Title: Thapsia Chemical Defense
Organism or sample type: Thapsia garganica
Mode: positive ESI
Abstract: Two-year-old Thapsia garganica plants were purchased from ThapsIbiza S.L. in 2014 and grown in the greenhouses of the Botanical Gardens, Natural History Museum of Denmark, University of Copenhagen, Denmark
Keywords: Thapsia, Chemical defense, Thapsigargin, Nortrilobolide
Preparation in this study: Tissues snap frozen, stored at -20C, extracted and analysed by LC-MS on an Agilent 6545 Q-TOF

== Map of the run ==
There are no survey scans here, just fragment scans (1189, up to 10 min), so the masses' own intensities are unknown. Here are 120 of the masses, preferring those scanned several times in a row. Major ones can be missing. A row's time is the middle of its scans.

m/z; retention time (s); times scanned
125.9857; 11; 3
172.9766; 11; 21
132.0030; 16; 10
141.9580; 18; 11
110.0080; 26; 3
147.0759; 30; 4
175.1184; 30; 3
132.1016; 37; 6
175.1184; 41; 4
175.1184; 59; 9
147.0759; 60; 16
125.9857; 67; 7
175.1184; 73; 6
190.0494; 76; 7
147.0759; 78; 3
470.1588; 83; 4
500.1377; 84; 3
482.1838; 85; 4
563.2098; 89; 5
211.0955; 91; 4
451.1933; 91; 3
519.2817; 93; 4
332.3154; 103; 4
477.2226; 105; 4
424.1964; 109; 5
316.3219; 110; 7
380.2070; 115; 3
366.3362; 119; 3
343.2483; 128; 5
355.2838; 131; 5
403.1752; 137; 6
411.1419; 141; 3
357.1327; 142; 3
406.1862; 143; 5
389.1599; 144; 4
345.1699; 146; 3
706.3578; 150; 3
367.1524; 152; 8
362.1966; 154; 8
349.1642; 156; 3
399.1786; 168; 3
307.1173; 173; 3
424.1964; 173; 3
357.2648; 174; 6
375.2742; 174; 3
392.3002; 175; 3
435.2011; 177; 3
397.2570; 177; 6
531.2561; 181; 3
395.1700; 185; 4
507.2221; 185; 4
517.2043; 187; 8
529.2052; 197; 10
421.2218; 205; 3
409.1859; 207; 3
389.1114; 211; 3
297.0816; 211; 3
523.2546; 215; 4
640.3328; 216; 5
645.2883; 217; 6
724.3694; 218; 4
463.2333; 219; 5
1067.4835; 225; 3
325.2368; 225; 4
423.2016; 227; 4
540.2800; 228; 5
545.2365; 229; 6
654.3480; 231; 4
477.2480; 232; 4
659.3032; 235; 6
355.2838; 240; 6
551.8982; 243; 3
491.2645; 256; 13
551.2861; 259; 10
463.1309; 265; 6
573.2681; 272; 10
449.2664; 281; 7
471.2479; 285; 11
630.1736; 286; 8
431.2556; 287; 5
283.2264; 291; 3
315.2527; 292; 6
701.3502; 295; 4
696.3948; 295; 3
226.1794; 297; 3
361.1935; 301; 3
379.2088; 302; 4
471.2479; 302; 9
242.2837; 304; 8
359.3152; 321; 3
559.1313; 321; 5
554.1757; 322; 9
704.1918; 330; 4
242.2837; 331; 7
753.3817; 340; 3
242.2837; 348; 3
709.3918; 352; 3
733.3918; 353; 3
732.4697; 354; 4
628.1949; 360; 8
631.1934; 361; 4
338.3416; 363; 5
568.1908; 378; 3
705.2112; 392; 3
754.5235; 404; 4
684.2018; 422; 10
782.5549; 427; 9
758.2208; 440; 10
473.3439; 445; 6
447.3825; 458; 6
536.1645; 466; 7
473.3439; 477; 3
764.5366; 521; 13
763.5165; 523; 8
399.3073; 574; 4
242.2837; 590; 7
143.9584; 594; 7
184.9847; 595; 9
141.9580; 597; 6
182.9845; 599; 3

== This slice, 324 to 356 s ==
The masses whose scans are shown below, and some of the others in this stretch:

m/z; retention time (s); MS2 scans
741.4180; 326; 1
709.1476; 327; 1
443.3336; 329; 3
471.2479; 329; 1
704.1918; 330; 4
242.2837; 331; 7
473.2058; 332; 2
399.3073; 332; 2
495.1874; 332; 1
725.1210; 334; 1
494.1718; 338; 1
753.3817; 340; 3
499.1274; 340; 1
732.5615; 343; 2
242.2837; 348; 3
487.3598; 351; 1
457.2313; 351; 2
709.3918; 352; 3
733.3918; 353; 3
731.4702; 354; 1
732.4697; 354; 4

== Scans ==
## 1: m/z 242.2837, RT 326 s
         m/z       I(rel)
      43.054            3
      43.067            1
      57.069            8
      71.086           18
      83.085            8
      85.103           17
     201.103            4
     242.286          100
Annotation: Fragments with one fitting formula: 71.086 C5H11+, 57.069 C4H9+, 43.054 C3H7+.

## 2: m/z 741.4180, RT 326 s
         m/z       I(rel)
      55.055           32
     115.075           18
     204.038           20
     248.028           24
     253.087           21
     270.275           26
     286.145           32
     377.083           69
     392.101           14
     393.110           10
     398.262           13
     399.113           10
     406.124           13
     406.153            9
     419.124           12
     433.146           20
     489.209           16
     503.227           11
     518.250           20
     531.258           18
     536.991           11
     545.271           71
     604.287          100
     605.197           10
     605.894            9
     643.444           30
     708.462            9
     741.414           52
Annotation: Likely formula C40H62O11 ([M+Na]+, ion C40H62NaO11+). A better scan would help confirm this.
Fragment ions: 741.414 C40H62NaO11+ (precursor) | 531.258 C29H39O9+ | 518.250 C28H38O9+• | 503.227 C27H35O9+ | 248.028 C10H9NaO6+• | 204.038 C9H9NaO4+• | 115.075 C6H11O2+ | 55.055 C4H7+

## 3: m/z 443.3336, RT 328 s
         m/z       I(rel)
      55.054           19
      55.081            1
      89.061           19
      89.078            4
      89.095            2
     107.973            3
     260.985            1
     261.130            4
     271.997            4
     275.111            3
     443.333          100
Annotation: Best ion formula, uncertain: C23H48NaO6+. A better scan would help confirm this.

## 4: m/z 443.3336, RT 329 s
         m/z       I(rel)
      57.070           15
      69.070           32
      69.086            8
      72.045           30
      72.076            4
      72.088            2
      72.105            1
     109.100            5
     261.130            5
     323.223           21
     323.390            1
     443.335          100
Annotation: Best ion formula, uncertain: C23H48NaO6+. A better scan would help confirm this.

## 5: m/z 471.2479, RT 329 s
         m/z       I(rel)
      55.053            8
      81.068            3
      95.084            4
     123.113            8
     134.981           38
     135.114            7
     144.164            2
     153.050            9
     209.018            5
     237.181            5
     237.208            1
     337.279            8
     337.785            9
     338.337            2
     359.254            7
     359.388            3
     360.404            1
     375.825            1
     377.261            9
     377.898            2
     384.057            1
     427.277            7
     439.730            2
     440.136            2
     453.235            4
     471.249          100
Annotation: [M+Na]+ of C22H41O7P; a weak lead is CCCCCC=CCC=CCCCCCCCC(=O)OCC(O)COP(=O)(O)OC or something close to it. Class: Glycerophospholipids. A better scan would help confirm this.
Possible structures for C22H41O7P [M+Na]+ (probability): CCCCCC=CCC=CCCCCCCCC(=O)OCC(O)COP(=O)(O)OC, p=0.35 | CCCCCC=CCC=CCCCCCCCC(=O)OC(CO)COP(=O)(O)OC (in silico), p=0.05 | other, p=0.60
Fragment ions: 471.249 C22H41NaO7P+ (precursor) | 453.235 C22H39NaO6P+ (H2O lost) | 359.254 C21H36NaO3+ | 237.181 C13H26NaO2+ | 209.018 C4H11NaO6P+ | 134.981 CH5NaO4P+ | 55.053 C4H7+

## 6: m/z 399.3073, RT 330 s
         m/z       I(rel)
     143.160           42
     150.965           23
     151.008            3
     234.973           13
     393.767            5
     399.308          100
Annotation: Best ion formula, uncertain: C21H44NaO5+. A better scan would help confirm this.

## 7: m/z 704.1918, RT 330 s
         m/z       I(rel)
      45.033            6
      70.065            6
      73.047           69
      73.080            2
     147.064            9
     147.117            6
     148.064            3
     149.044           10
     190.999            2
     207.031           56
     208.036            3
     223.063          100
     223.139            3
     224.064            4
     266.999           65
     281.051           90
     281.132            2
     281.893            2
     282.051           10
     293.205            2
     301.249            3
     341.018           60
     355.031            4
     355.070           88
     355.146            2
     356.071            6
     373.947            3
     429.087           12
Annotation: Fragments with one fitting formula: 147.117 C11H15+, 70.065 C4H8N+, 45.033 C2H5O+.

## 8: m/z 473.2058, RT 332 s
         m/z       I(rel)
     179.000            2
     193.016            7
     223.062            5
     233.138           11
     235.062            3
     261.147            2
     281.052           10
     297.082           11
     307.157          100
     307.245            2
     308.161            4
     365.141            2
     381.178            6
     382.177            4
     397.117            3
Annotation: Formula candidates: C20H33N4O7S+ 0.15.

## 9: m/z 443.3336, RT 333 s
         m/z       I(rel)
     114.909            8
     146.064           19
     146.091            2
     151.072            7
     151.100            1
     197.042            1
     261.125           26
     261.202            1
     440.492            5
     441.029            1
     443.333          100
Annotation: Best ion formula, uncertain: C23H48NaO6+. A better scan would help confirm this.

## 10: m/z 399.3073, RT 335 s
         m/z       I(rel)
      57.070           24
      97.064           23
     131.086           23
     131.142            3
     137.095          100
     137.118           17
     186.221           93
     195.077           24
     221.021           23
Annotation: Best ion formula, uncertain: C21H44NaO5+. A better scan would help confirm this.
Possible structures for C21H44O5 [M+Na]+ (probability): 2-[2-[2-(2-tridecoxyethoxy)ethoxy]ethoxy]ethanol, CCCCCCCCCCCCCOCCOCCOCCOCCO, p=0.30 | other, p=0.70
Fragment ions: 137.095 C9H13O+ | 131.086 C10H11+ | 97.064 C6H9O+ | 57.070 C4H9+

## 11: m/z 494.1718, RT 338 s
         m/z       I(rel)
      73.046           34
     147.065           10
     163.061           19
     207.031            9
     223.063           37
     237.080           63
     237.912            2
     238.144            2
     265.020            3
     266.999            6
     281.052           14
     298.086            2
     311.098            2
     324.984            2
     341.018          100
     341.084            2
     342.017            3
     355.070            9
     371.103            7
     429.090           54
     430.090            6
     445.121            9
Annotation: Likely siloxane background ion.

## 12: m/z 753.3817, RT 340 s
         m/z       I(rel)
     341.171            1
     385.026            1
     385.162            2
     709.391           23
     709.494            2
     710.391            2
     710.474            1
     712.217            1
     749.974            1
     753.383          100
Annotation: Formula candidates: C40H58NaO12+ 0.10. Precursor loses CO2 to 709.391.

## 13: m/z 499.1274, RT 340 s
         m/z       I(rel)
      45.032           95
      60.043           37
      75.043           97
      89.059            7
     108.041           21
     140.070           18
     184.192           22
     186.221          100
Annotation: Fragments with one fitting formula: 89.059 C4H9O2+, 60.043 C2H6NO+.

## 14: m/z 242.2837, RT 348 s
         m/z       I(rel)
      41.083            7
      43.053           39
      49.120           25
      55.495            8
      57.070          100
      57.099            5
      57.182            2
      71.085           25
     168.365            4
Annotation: Composition C16H36N+; not identified further. Class: Organonitrogen compounds.
Fragment ions: 71.085 C5H11+ | 57.070 C4H9+ | 43.053 C3H7+

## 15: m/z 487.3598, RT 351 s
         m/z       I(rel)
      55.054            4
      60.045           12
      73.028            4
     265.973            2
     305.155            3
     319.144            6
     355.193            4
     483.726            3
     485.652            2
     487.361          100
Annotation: Fragments with one fitting formula: 73.028 C3H5O2+, 60.045 C2H6NO+, 55.054 C4H7+.

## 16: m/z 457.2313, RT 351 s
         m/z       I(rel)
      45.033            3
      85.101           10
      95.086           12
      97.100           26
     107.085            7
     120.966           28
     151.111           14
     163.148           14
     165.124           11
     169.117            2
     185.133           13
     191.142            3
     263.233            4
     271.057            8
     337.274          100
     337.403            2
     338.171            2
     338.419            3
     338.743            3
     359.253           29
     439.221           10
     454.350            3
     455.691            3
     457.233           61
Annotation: Best ion formula, uncertain: C21H39NaO7P+.

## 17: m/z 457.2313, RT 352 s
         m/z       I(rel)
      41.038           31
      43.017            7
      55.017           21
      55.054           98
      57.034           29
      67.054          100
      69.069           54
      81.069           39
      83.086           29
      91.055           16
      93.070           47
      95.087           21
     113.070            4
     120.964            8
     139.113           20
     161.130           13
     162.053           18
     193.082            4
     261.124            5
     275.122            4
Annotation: Formula candidates: C25H33N2O6+ 0.18. Fragments with one fitting formula: 93.070 C7H9+, 83.086 C6H11+, 81.069 C6H9+, 69.069 C5H9+, 67.054 C5H7+, 57.034 C3H5O+, 55.054 C4H7+, 55.017 C3H3O+, 43.017 C2H3O+, 41.038 C3H5+.

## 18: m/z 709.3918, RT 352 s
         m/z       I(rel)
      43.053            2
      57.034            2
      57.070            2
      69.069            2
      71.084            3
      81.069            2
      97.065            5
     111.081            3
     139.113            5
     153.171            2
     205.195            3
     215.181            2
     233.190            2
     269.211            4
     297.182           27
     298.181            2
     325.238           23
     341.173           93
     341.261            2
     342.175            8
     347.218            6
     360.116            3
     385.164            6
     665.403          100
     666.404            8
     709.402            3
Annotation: Precursor loses CO2 to 665.403. Fragments with one fitting formula: 97.065 C6H9O+.

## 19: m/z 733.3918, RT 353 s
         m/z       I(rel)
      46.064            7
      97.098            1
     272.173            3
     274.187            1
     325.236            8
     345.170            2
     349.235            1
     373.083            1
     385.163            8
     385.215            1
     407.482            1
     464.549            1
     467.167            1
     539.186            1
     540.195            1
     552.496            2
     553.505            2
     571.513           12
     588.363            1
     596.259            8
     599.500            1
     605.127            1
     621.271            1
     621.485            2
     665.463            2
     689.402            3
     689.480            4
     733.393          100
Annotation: Best ion formula, uncertain: C42H54N4NaO6+.

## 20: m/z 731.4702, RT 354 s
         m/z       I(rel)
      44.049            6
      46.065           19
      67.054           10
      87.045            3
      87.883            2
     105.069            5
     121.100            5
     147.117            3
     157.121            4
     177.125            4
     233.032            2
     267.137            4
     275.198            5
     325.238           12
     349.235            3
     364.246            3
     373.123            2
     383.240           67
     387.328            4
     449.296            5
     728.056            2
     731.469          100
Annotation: Fragments with one fitting formula: 105.069 C8H9+, 67.054 C5H7+, 46.065 C2H8N+, 44.049 C2H6N+.

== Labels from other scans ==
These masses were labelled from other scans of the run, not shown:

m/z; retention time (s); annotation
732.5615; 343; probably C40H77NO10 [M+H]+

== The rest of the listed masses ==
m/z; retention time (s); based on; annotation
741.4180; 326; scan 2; probably C40H62O11 [M+Na]+
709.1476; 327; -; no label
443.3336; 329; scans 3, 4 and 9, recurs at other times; tentatively C23H48NaO6+ (perhaps background, or a peak's tail)
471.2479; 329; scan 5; tentatively CCCCCC=CCC=CCCCCCCCC(=O)OCC(O)COP(=O)(O)OC or an isomer, C22H41O7P [M+Na]+
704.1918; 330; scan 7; no label
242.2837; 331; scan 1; no label
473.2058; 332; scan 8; no label
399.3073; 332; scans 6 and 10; tentatively C21H44NaO5+
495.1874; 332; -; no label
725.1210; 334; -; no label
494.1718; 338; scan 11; probably a siloxane background ion
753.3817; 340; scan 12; no label
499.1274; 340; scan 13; no label
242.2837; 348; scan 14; C16H36N+
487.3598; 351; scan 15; no label
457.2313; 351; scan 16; tentatively C21H39NaO7P+
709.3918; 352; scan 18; no label
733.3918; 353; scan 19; tentatively C42H54N4NaO6+
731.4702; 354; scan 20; no label
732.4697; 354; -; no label